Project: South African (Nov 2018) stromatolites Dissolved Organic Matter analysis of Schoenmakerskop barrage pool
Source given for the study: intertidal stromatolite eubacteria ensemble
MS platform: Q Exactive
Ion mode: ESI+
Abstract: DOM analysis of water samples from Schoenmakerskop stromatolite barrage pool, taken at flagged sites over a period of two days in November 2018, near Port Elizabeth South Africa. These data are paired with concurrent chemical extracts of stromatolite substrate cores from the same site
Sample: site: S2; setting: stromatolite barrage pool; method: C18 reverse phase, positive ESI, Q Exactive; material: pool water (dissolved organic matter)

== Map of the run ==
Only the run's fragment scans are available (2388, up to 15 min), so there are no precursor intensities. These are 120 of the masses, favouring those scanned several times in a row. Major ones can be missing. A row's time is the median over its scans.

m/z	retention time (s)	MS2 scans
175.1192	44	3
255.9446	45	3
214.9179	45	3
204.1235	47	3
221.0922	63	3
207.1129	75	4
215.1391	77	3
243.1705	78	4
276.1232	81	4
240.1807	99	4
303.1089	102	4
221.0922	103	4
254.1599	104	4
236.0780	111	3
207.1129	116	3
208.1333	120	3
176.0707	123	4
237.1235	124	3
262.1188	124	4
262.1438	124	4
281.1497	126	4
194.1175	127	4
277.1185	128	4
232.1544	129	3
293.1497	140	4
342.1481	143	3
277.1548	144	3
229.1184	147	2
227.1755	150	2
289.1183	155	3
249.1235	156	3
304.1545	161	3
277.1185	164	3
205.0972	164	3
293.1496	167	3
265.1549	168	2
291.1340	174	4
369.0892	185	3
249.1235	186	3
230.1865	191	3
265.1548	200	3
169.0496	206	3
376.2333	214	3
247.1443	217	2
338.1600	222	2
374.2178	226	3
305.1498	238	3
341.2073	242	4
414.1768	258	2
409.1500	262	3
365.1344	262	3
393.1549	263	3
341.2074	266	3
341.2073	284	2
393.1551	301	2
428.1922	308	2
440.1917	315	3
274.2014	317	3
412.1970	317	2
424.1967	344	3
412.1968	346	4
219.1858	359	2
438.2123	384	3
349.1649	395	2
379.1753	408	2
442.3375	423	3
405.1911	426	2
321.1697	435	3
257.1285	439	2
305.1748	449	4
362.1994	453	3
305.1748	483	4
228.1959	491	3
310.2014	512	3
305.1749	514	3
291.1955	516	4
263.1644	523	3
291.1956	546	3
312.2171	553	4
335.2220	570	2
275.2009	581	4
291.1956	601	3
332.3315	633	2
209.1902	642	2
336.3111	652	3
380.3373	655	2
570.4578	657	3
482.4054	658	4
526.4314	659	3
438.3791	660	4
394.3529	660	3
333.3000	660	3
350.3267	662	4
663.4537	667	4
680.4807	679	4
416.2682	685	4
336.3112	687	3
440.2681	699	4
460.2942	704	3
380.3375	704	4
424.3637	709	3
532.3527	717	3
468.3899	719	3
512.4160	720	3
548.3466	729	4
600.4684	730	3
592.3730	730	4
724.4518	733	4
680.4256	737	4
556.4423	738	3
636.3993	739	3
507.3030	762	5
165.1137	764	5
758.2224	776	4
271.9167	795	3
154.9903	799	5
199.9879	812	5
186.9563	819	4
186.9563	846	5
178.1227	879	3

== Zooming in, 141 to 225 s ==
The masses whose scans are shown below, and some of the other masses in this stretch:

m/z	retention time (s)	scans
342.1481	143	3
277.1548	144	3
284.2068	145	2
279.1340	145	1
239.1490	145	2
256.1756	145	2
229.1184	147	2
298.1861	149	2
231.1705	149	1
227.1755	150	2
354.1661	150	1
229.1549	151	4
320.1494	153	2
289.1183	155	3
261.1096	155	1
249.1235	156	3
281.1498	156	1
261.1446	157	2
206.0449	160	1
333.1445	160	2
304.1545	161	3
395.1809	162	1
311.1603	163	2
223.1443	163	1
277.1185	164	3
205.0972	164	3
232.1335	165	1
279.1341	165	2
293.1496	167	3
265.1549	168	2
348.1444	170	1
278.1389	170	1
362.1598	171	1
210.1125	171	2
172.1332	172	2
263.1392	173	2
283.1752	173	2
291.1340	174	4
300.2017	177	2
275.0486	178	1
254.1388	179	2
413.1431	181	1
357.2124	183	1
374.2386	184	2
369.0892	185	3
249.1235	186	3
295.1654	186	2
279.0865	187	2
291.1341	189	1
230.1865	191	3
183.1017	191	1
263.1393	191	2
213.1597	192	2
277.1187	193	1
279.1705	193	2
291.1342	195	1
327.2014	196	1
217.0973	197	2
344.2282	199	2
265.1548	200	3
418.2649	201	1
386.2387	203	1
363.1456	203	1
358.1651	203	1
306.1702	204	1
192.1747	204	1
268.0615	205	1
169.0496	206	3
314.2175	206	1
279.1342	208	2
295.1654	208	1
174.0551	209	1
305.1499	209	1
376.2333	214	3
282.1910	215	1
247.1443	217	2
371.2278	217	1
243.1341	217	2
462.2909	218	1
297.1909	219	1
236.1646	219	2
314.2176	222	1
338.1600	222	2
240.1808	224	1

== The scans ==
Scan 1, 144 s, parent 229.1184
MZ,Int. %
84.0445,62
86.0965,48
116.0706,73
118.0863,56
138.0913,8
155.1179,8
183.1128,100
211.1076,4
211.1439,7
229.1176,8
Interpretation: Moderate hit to Pyroglutamylvaline, CC(C)C(NC(=O)C1CCC(=O)N1)C(=O)O; C10H16N2O4 as [M+H]+. The formula is firmer than the structure. Belongs to Organic acids and derivatives > Carboxylic acids and derivatives.
Peak formulas, by exact mass:
m/z 229.1176 precursor
m/z 211.1076 C10H15N2O3+ (loss of H2O)
m/z 183.1128 C9H15N2O2+ (loss of CH2O2)
m/z 155.1179 C8H15N2O+ (loss of C2H2O3)
m/z 138.0913 C8H12NO+ (loss of C2H5NO3)
m/z 118.0863 C5H12NO2+
m/z 116.0706 C5H10NO2+
m/z 86.0965 C5H12N+
m/z 84.0445 C4H6NO+

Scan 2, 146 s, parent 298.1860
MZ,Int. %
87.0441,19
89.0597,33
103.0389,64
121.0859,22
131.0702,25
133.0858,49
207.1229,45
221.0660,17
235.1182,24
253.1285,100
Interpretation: C12H28NO7+; most likely C12H24O7 as [M+NH4]+. No structure assigned. Class: Carboxylic acids and derivatives.
Peak formulas, by exact mass:
m/z 253.1285 C10H21O7+ (loss of C2H7N)
m/z 235.1182 C10H19O6+
m/z 207.1229 C9H19O5+ (loss of C3H9NO2)
m/z 133.0858 C6H13O3+
m/z 131.0702 C6H11O3+
m/z 121.0859 C5H13O3+
m/z 103.0389 C4H7O3+
m/z 89.0597 C4H9O2+
m/z 87.0441 C4H7O2+
Chance of each structure for C12H24O7 [M+NH4]+:
CCOC(=O)COCCOCCOCCOCCO (0.48)
other (0.52)

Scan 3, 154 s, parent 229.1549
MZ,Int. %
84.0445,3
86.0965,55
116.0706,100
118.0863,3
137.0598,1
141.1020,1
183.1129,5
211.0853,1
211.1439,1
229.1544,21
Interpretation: Tentatively H-Ile-Pro-OH, CCC(C)C(N)C(=O)N1CCCC1C(=O)O or a related isomer (C11H20N2O3, [M+H]+). Class: Carboxylic acids and derivatives.
Peak formulas, by exact mass:
m/z 229.1544 precursor
m/z 183.1129 C9H15N2O2+ (loss of C2H6O)
m/z 116.0706 C5H10NO2+
m/z 86.0965 C5H12N+
Chance of each structure for C11H20N2O3 [M+H]+:
H-Ile-Pro-OH, CCC(C)C(N)C(=O)N1CCCC1C(=O)O (0.18)
Leucylproline, CC(C)CC(N)C(=O)N1CCCC1C(=O)O (0.14)
other (0.68)

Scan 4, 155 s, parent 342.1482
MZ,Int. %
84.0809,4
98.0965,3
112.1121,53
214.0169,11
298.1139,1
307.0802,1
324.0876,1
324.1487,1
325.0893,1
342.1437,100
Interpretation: Candidate ion formulas, none certain: C15H24N3O4S+ 0.60; C23H20NO2+ 0.10. The first would be C15H23N3O4S as [M+H]+. Assuming C15H24N3O4S+: fragment formulas: 214.0169 C8H8NO4S+, 112.1121 C7H14N+, 98.0965 C6H12N+, 84.0809 C5H10N+. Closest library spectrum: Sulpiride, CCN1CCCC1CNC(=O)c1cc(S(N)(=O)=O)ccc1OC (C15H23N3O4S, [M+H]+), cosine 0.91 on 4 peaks; too weak to name it.

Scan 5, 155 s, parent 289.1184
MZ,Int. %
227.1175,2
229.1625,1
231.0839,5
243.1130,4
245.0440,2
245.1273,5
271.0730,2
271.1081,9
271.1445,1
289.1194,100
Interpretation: C15H17N2O4+; most likely C15H16N2O4 as [M+H]+. No structure assigned.

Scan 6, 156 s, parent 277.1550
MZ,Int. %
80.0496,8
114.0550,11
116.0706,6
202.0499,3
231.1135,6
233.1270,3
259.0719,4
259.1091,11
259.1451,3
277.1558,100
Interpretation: Best ion formula, uncertain: C15H21N2O3+. The call may need more than this one scan.
Peak formulas, by exact mass:
m/z 277.1558 precursor
m/z 231.1135 C13H15N2O2+ (loss of C2H6O)
m/z 116.0706 C5H10NO2+
m/z 114.0550 C5H8NO2+
m/z 80.0496 C5H6N+

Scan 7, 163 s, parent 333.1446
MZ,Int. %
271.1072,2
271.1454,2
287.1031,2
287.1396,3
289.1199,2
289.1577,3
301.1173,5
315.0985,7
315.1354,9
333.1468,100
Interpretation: Precursor loses CH4O to 301.1173, CH2O2 to 287.1396, C2H6O to 287.1031. Formula: undetermined. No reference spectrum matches.

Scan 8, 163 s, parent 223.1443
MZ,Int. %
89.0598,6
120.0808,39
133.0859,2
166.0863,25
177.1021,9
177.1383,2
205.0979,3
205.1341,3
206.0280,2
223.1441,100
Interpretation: Composition C12H19N2O2+; not identified further. Class: Carboxylic acids and derivatives.
Peak formulas, by exact mass:
m/z 223.1441 precursor
m/z 205.1341 C12H17N2O+ (loss of H2O)
m/z 177.1383 C11H17N2+ (loss of CH2O2)
m/z 177.1021 C10H13N2O+ (loss of C2H6O)
m/z 166.0863 C9H12NO2+ (loss of C3H7N)
m/z 120.0808 C8H10N+

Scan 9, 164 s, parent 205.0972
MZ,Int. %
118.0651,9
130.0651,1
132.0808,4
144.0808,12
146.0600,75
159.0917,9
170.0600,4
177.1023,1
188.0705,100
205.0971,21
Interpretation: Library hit: Tryptophan; C11H12N2O2; [M+H]+; NC(Cc1c[nH]c2ccccc12)C(=O)O. Could also be O=C(O)CNCc1c[nH]c2ccccc12. Class: Organoheterocyclic compounds / Indoles and derivatives.
Peak formulas, by exact mass:
m/z 205.0971 precursor
m/z 188.0705 C11H10NO2+ (loss of NH3)
m/z 170.0600 C11H8NO+ (loss of H2O + NH3)
m/z 159.0917 C10H11N2+ (loss of CH2O2)
m/z 146.0600 C9H8NO+ (loss of C2H5NO)
m/z 144.0808 C10H10N+ (loss of CH3NO2)
m/z 132.0808 C9H10N+ (loss of C2H3NO2)
m/z 130.0651 C9H8N+ (loss of C2H5NO2)
m/z 118.0651 C8H8N+ (loss of C3H5NO2)

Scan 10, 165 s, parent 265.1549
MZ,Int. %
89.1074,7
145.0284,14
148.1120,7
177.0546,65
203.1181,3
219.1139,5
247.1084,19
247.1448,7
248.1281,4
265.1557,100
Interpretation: Composition C14H21N2O3+; not identified further. Class: Cinnamic acids and derivatives.
Peak formulas, by exact mass:
m/z 265.1557 precursor
m/z 248.1281 C14H18NO3+ (loss of NH3)
m/z 247.1448 C14H19N2O2+ (loss of H2O)
m/z 203.1181 C12H15N2O+ (loss of C2H6O2)
m/z 177.0546 C10H9O3+ (loss of C4H12N2)
m/z 148.1120 C10H14N+
m/z 145.0284 C9H5O2+
m/z 89.1074 C4H13N2+

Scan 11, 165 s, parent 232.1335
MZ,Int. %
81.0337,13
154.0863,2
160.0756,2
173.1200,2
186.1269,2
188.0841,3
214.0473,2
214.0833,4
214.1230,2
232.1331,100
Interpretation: Composition C14H18NO2+; not identified further.
Peak formulas, by exact mass:
m/z 232.1331 precursor
m/z 214.1230 C14H16NO+ (loss of H2O)
m/z 188.0841 C12H12O2+•
m/z 186.1269 C13H16N+ (loss of CH2O2)
m/z 173.1200 C12H15N+•
m/z 160.0756 C10H10NO+ (loss of C4H8O)
m/z 154.0863 C8H12NO2+ (loss of C6H6)
m/z 81.0337 C5H5O+

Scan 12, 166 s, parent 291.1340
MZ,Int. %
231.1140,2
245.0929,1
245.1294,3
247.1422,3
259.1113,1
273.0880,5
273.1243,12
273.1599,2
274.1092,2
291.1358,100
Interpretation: Precursor loses H2O to 273.1243, CH2O2 to 245.1294, C2H6O to 245.0929. Formula: undetermined. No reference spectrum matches.

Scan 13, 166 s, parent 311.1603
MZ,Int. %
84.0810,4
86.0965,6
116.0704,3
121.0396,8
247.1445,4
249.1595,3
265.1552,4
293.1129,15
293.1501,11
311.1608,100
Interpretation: Best ion formula, uncertain: C15H23N2O5+.
Peak formulas, by exact mass:
m/z 311.1608 precursor
m/z 293.1501 C15H21N2O4+ (loss of H2O)
m/z 265.1552 C14H21N2O3+ (loss of CH2O2)
m/z 249.1595 C14H21N2O2+ (loss of CH2O3)
m/z 247.1445 C14H19N2O2+ (loss of CH2O2 + H2O)
m/z 121.0396 C6H5N2O+
m/z 116.0704 C5H10NO2+
m/z 86.0965 C5H12N+
m/z 84.0810 C5H10N+

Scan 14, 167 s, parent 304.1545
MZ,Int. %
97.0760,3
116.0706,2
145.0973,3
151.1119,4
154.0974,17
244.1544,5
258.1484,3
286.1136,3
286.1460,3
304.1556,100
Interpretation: Precursor loses CH2O2 to 258.1484. Small ions: 154.0974 C7H12N3O+, 151.1119 C10H15O+, 145.0973 C6H13N2O2+, 116.0706 C5H10NO2+, 97.0760 C5H9N2+. Formula: undetermined. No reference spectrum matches.

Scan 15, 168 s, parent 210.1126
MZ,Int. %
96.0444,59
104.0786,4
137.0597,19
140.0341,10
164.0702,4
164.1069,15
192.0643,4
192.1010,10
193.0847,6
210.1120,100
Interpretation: C11H16NO3+; most likely C11H15NO3 as [M+H]+. No structure assigned.
Peak formulas, by exact mass:
m/z 210.1120 precursor
m/z 192.1010 C11H14NO2+ (loss of H2O)
m/z 164.1069 C10H14NO+ (loss of CH2O2)
m/z 164.0702 C9H10NO2+ (loss of C2H6O)
m/z 140.0341 C6H6NO3+ (loss of C5H10)
m/z 137.0597 C8H9O2+ (loss of C3H7NO)
m/z 96.0444 C5H6NO+

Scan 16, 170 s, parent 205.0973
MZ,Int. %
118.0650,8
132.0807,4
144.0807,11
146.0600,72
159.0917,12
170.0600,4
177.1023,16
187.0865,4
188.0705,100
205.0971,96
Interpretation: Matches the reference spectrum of Tryptophan. Formula C11H12N2O2, ion [M+H]+, structure O=C(O)C(N)Cc1c[nH]c2ccccc12. Ambiguous: O=C(O)CNCc1c[nH]c2ccccc12 fits too. Class: Organoheterocyclic compounds > Indoles and derivatives.
Peak formulas, by exact mass:
m/z 205.0971 precursor
m/z 188.0705 C11H10NO2+ (loss of NH3)
m/z 170.0600 C11H8NO+ (loss of H2O + NH3)
m/z 159.0917 C10H11N2+ (loss of CH2O2)
m/z 146.0600 C9H8NO+ (loss of C2H5NO)
m/z 144.0807 C10H10N+ (loss of CH3NO2)
m/z 132.0807 C9H10N+ (loss of C2H3NO2)
m/z 118.0650 C8H8N+ (loss of C3H5NO2)

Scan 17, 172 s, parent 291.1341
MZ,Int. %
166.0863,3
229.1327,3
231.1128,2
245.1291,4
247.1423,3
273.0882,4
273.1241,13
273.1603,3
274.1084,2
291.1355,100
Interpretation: Composition C15H19N2O4+; not identified further.
Peak formulas, by exact mass:
m/z 291.1355 precursor
m/z 273.1241 C15H17N2O3+ (loss of H2O)
m/z 245.1291 C14H17N2O2+ (loss of CH2O2)
m/z 231.1128 C13H15N2O2+ (loss of C2H4O2)
m/z 229.1327 C14H17N2O+ (loss of CH2O3)
m/z 166.0863 C9H12NO2+

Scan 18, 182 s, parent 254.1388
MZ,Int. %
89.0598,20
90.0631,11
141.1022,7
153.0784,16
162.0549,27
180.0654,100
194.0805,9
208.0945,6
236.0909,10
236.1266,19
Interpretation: C13H20NO4+; most likely C13H19NO4 as [M+H]+. No structure assigned.
Peak formulas, by exact mass:
m/z 194.0805 C10H12NO3+ (loss of C3H8O)
m/z 180.0654 C9H10NO3+ (loss of C4H10O)
m/z 153.0784 C8H11NO2+•
m/z 89.0598 C4H9O2+

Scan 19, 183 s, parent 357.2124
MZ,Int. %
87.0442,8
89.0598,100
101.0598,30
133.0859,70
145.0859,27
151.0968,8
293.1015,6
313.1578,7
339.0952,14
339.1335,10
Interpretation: C15H33O9+; most likely C15H32O9 as [M+H]+. No structure assigned. Class: Glycerolipids.
Peak formulas, by exact mass:
m/z 151.0968 C6H15O4+
m/z 145.0859 C7H13O3+
m/z 133.0859 C6H13O3+
m/z 101.0598 C5H9O2+
m/z 89.0598 C4H9O2+
m/z 87.0442 C4H7O2+
Chance of each structure for C15H32O9 [M+H]+:
1,3-bis[2-[2-(2-hydroxyethoxy)ethoxy]ethoxy]propan-2-ol, OCCOCCOCCOCC(O)COCCOCCOCCO (0.10)
OCCOCCOCCOCCOCC(O)COCCOCCO (in silico) (0.07)
other (0.83)

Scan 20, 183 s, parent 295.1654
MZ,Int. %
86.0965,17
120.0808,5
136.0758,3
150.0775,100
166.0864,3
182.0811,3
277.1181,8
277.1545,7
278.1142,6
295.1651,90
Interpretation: Composition C15H23N2O4+; not identified further. A better scan would help confirm this.

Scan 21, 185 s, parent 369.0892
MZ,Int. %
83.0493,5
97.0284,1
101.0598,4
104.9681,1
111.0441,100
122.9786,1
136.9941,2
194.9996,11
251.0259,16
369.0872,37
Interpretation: Candidate ion formulas, none certain: C20H18O5P+ 0.74; C21H18ClO4+ 0.11. The first would be C20H17O5P as [M+H]+. Assuming C20H18O5P+: peaks explained: 111.0441 C6H7O2+, 101.0598 C5H9O2+, 83.0493 C5H7O+. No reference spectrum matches.

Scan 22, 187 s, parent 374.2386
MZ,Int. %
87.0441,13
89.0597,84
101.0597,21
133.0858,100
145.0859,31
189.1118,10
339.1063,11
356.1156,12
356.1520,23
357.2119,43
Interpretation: Elutes with scan 19, and the two masses fit one molecule, C15H32O9, as [M+H]+ there and [M+NH4]+ here. The ion is then C15H36NO9+.
Peak formulas, by exact mass:
m/z 357.2119 C15H33O9+ (loss of NH3)
m/z 189.1118 C9H17O4+
m/z 145.0859 C7H13O3+
m/z 133.0858 C6H13O3+
m/z 101.0597 C5H9O2+
m/z 89.0597 C4H9O2+
m/z 87.0441 C4H7O2+

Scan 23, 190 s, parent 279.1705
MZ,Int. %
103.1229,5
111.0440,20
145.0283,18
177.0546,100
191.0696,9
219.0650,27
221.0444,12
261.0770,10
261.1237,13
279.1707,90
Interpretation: Tentatively Feruloylcadaverine, COc1cc(C=CC(=O)NCCCCCN)ccc1O or a related isomer (C15H22N2O3, [M+H]+). Class: Cinnamic acids and derivatives.
Peak formulas, by exact mass:
m/z 279.1707 precursor
m/z 191.0696 C11H11O3+ (loss of C4H12N2)
m/z 177.0546 C10H9O3+
m/z 145.0283 C9H5O2+
m/z 111.0440 C6H7O2+
m/z 103.1229 C5H15N2+
Chance of each structure for C15H22N2O3 [M+H]+:
Feruloylcadaverine, COc1cc(C=CC(=O)NCCCCCN)ccc1O (0.36)
other (0.64)

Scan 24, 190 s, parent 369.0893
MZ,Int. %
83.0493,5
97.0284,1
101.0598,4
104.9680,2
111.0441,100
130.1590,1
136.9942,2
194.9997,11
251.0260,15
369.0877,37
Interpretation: Candidate ion formulas, none certain: C20H18O5P+ 0.74. The first would be C20H17O5P as [M+H]+. Assuming C20H18O5P+: assigned ions: 111.0441 C6H7O2+, 83.0493 C5H7O+. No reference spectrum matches.

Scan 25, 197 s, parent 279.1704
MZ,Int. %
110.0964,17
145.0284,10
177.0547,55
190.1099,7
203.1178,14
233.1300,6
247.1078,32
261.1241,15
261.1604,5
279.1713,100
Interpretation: C15H23N2O3+; most likely C15H22N2O3 as [M+H]+. No structure assigned. Class: Cinnamic acids and derivatives.
Peak formulas, by exact mass:
m/z 279.1713 precursor
m/z 261.1604 C15H21N2O2+ (loss of H2O)
m/z 203.1178 C12H15N2O+ (loss of C3H8O2)
m/z 190.1099 C11H14N2O+•
m/z 177.0547 C10H9O3+
m/z 145.0284 C9H5O2+
m/z 110.0964 C7H12N+
Chance of each structure for C15H22N2O3 [M+H]+:
Feruloylcadaverine, COc1cc(C=CC(=O)NCCCCCN)ccc1O (0.29)
other (0.71)

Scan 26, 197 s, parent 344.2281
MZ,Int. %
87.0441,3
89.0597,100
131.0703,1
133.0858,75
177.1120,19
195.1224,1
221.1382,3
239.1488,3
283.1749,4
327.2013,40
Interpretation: Likely heptaethylene glycol, OCCOCCOCCOCCOCCOCCOCCO (C14H30O8, [M+NH4]+). Class: Organooxygen compounds.
Peak formulas, by exact mass:
m/z 327.2013 C14H31O8+ (loss of NH3)
m/z 177.1120 C8H17O4+
m/z 133.0858 C6H13O3+
m/z 89.0597 C4H9O2+
Chance of each structure for C14H30O8 [M+NH4]+:
heptaethylene glycol, OCCOCCOCCOCCOCCOCCOCCO (0.80)
other (0.20)

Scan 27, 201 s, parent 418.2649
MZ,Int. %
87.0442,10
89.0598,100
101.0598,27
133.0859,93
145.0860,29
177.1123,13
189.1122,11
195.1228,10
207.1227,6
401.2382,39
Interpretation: C17H40NO10+; most likely C17H36O10 as [M+NH4]+. No structure assigned. Class: Glycerolipids.
Peak formulas, by exact mass:
m/z 401.2382 C17H37O10+ (loss of NH3)
m/z 207.1227 C9H19O5+
m/z 195.1228 C8H19O5+
m/z 189.1122 C9H17O4+
m/z 177.1123 C8H17O4+
m/z 145.0860 C7H13O3+
m/z 133.0859 C6H13O3+
m/z 101.0598 C5H9O2+
m/z 89.0598 C4H9O2+
m/z 87.0442 C4H7O2+
Chance of each structure for C17H36O10 [M+NH4]+:
OCCOCCOCCOCCOCCOCC(O)COCCOCCO (in silico) (0.08)
OCCOCCOCCOCCOCC(O)COCCOCCOCCO (in silico) (0.07)
other (0.85)

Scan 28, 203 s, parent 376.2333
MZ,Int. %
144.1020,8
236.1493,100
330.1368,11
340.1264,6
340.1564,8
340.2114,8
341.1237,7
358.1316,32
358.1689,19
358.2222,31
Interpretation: Tentatively the lipid LDGTS 8:1;O (C18H33NO7, [M+H]+). A better scan would help confirm this.
Peak formulas, by exact mass:
m/z 358.2222 C18H32NO6+ (loss of H2O)
m/z 340.2114 C18H30NO5+ (loss of 2 H2O)
m/z 236.1493 C10H22NO5+
m/z 144.1020 C7H14NO2+

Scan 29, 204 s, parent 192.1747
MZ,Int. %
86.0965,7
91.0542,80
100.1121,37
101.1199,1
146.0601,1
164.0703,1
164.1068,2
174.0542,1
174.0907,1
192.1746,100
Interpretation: Likely Benzyl-triethylammonium, CC[N+](CC)(CC)Cc1ccccc1 (C13H22N, [M]+). Class: Benzene and substituted derivatives.
Peak formulas, by exact mass:
m/z 192.1746 precursor
m/z 100.1121 C6H14N+ (loss of C7H8)
m/z 91.0542 C7H7+ benzyl/tropylium
m/z 86.0965 C5H12N+
Chance of each structure for C13H22N [M]+:
Benzyl-triethylammonium, CC[N+](CC)(CC)Cc1ccccc1 (0.74)
other (0.26)

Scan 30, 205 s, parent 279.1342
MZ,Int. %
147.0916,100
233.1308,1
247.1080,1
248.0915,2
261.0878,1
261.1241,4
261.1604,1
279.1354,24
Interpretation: Likely alpha-ribazole, Cc1cc2ncn(C3OC(CO)C(O)C3O)c2cc1C (C14H18N2O4, [M+H]+). Class: Nucleoside and nucleotide analogues.
Peak formulas, by exact mass:
m/z 279.1354 precursor
m/z 261.1241 C14H17N2O3+ (loss of H2O)
m/z 147.0916 C9H11N2+
Chance of each structure for C14H18N2O4 [M+H]+:
alpha-ribazole, Cc1cc2ncn(C3OC(CO)C(O)C3O)c2cc1C (0.81)
other (0.19)

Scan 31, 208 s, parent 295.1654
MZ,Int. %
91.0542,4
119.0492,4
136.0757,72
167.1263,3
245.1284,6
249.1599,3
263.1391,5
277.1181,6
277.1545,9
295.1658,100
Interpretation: Tentatively H-Tyr-Leu-OH, CC(C)CC(NC(=O)C(N)Cc1ccc(O)cc1)C(=O)O or a related isomer (C15H22N2O4, [M+H]+). Class: Carboxylic acids and derivatives.
Peak formulas, by exact mass:
m/z 295.1658 precursor
m/z 277.1545 C15H21N2O3+ (loss of H2O)
m/z 263.1391 C14H19N2O3+ (loss of CH4O)
m/z 249.1599 C14H21N2O2+ (loss of CH2O2)
m/z 245.1284 C14H17N2O2+
m/z 136.0757 C8H10NO+
m/z 119.0492 C8H7O+
m/z 91.0542 C7H7+

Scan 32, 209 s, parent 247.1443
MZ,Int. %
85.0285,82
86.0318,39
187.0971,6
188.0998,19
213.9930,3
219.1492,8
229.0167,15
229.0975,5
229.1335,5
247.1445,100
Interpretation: Composition C14H19N2O2+; not identified further. A better scan would help confirm this.
Peak formulas, by exact mass:
m/z 247.1445 precursor
m/z 229.1335 C14H17N2O+ (loss of H2O)
m/z 219.1492 C13H19N2O+ (loss of CO)
m/z 85.0285 C4H5O2+

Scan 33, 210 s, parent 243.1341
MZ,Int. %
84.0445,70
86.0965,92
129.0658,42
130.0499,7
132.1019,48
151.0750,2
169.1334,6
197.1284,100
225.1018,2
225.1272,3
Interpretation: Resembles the [M+H]+ spectrum of Pyroglutamylvaline (CC(C)C(NC(=O)C1CCC(=O)N1)C(=O)O, m/z 229.1183); the precursor differs by +CH2. Likely C11H18N2O4, observed as [M+H]+. Probably one more CH2 (methylated form or homolog); the site is not known. The formula is firmer than the structure.
Peak formulas, by exact mass:
m/z 197.1284 C10H17N2O2+ (loss of CH2O2)
m/z 169.1334 C9H17N2O+ (loss of C2H2O3)
m/z 132.1019 C6H14NO2+
m/z 129.0658 C5H9N2O2+
m/z 86.0965 C5H12N+
m/z 84.0445 C4H6NO+

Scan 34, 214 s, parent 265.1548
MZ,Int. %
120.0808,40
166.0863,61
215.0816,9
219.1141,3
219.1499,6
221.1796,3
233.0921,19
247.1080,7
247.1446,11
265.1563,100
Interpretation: Precursor loses H2O to 247.1446. Small ions: 166.0863 C9H12NO2+, 120.0808 C8H10N+. Commonly read as 120.0808 (phenylalanine immonium), though other structures fit. Formula: undetermined. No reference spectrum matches.

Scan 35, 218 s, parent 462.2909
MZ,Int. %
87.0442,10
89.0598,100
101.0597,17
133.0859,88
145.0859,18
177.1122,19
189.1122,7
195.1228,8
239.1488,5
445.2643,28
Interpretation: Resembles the [M+NH4]+ spectrum of undecaethylene glycol (OCCOCCOCCOCCOCCOCCOCCOCCOCCOCCOCCO, m/z 520.3328); the precursor differs by -C3H6O. That gives C19H40O11 ([M+NH4]+). Treat the relationship as a lead only.
Peak formulas, by exact mass:
m/z 445.2643 C19H41O11+ (loss of NH3)
m/z 177.1122 C8H17O4+
m/z 133.0859 C6H13O3+
m/z 89.0598 C4H9O2+
m/z 87.0442 C4H7O2+

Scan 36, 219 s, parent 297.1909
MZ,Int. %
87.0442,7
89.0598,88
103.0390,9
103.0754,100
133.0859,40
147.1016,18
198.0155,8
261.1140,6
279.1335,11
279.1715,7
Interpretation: Candidate ion formulas, none certain: C13H29O7+ 0.61. The first would be C13H28O7 as [M+H]+. Assuming C13H29O7+: fragment formulas: 147.1016 C7H15O3+, 133.0859 C6H13O3+, 103.0754 C5H11O2+, 103.0390 C4H7O3+, 89.0598 C4H9O2+, 87.0442 C4H7O2+. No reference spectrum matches.

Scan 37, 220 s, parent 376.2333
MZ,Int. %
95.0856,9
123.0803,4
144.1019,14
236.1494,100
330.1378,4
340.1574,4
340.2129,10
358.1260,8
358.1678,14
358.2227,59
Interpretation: Precursor loses H2O to 358.2227. Candidate ion formulas, none certain: C18H34NO7+ 0.95. The first would be C18H33NO7 as [M+H]+. Assuming C18H34NO7+: fragments: 358.2227 C18H32NO6+, 236.1494 C10H22NO5+, 144.1019 C7H14NO2+, 95.0856 C7H11+. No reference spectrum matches.

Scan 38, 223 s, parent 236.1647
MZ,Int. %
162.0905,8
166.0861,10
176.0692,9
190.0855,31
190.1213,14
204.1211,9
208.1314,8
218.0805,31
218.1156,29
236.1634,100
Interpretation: Best ion formula, uncertain: C14H22NO2+.

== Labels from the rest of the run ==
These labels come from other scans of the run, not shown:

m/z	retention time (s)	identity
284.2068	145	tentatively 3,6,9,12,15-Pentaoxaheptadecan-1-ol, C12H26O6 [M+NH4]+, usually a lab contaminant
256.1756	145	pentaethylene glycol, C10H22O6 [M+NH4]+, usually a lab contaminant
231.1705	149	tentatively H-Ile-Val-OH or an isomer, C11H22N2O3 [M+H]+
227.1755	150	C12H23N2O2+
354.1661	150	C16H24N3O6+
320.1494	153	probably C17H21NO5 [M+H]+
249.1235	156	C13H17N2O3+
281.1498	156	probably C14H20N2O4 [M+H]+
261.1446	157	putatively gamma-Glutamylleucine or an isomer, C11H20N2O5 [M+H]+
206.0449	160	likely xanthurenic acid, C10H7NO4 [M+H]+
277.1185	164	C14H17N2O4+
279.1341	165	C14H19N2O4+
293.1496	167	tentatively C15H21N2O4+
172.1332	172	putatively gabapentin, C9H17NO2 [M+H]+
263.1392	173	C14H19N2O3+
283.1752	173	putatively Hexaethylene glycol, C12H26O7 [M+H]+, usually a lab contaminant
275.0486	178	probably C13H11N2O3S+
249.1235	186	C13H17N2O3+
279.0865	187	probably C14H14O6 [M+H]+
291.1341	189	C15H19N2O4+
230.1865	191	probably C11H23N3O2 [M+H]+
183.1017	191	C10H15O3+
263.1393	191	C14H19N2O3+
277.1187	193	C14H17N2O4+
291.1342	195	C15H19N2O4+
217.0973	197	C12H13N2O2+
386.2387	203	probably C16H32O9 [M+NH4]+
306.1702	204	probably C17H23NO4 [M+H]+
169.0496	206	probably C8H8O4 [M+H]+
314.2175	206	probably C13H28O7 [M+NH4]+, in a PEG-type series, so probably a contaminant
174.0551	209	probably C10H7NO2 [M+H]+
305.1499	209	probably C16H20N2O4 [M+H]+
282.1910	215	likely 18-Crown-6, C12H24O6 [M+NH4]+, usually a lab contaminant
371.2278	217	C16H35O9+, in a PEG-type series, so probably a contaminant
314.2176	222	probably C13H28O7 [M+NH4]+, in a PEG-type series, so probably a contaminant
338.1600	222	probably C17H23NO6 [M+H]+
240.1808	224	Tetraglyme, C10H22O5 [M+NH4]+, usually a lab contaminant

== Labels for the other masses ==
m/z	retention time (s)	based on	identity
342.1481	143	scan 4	unknown
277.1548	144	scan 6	tentatively C15H21N2O3+
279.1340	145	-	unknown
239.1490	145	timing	probably [M+H]+ of the molecule that gives 256.1756 (pentaethylene glycol), usually a lab contaminant
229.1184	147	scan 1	tentatively Pyroglutamylvaline or an isomer, C10H16N2O4 [M+H]+
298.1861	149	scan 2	probably C12H24O7 [M+NH4]+
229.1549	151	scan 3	tentatively H-Ile-Pro-OH or an isomer, C11H20N2O3 [M+H]+
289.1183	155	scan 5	probably C15H16N2O4 [M+H]+
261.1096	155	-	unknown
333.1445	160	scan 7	unknown
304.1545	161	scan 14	unknown
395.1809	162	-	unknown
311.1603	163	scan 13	tentatively C15H23N2O5+
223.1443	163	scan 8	C12H19N2O2+
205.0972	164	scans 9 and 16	putatively Tryptophan or an isomer, C11H12N2O2 [M+H]+
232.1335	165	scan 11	C14H18NO2+
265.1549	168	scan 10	C14H21N2O3+
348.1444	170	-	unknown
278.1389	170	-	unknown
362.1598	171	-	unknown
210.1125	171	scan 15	probably C11H15NO3 [M+H]+
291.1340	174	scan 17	C15H19N2O4+
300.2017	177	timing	probably [M+NH4]+ of the molecule that gives 283.1752 (putatively Hexaethylene glycol), usually a lab contaminant
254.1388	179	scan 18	probably C13H19NO4 [M+H]+
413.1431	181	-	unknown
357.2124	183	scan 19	probably C15H32O9 [M+H]+
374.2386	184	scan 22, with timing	probably [M+NH4]+ of the molecule that gives 357.2124 (C15H32O9)
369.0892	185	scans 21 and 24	unknown
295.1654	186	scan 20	probably C15H23N2O4+
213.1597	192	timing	probably [M+H-NH3]+ of the molecule that gives 230.1865 (C11H23N3O2)
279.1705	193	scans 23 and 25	tentatively Feruloylcadaverine or an isomer, C15H22N2O3 [M+H]+
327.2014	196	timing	probably [M+H]+ of the molecule that gives 344.2282 (likely heptaethylene glycol), usually a lab contaminant
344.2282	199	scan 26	likely heptaethylene glycol, C14H30O8 [M+NH4]+, usually a lab contaminant
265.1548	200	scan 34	unknown
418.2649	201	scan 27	probably C17H36O10 [M+NH4]+, in a PEG-type series, so probably a contaminant
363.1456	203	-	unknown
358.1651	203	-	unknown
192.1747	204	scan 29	likely Benzyl-triethylammonium, C13H22N [M]+, usually a lab contaminant
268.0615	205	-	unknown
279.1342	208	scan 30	likely alpha-ribazole, C14H18N2O4 [M+H]+
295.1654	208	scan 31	tentatively H-Tyr-Leu-OH or an isomer, C15H22N2O4 [M+H]+
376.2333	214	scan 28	tentatively LDGTS 8:1;O, C18H33NO7 [M+H]+
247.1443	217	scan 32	probably C14H19N2O2+
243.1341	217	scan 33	probably C11H18N2O4 [M+H]+
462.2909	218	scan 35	probably C19H40O11 [M+NH4]+, in a PEG-type series, so probably a contaminant
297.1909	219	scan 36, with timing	probably [M+H]+ of the molecule that gives 314.2176 (C13H28O7), in a PEG-type series, so probably a contaminant
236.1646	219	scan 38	tentatively C14H22NO2+

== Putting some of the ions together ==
- At 145 s, 2 masses probably come from one molecule, pentaethylene glycol (C10H22O6), usually a lab contaminant: 256.1756 [M+NH4]+ and 239.1490 [M+H]+.
- At 173 s, 2 masses probably come from one molecule, putatively Hexaethylene glycol (C12H26O7), usually a lab contaminant: 283.1752 [M+H]+ and 300.2017 [M+NH4]+.
- At 183 s, 2 masses probably come from one molecule, C15H32O9: 357.2124 [M+H]+ and 374.2386 [M+NH4]+.
- At 191 s, 2 masses probably come from one molecule, C11H23N3O2: 230.1865 [M+H]+ and 213.1597 [M+H-NH3]+.
- At 199 s, 2 masses probably come from one molecule, likely heptaethylene glycol (C14H30O8), usually a lab contaminant: 344.2282 [M+NH4]+ and 327.2014 [M+H]+.
- At 222 s, 2 masses probably come from one molecule, C13H28O7, in a PEG-type series, so probably a contaminant: 314.2176 [M+NH4]+ and 297.1909 [M+H]+.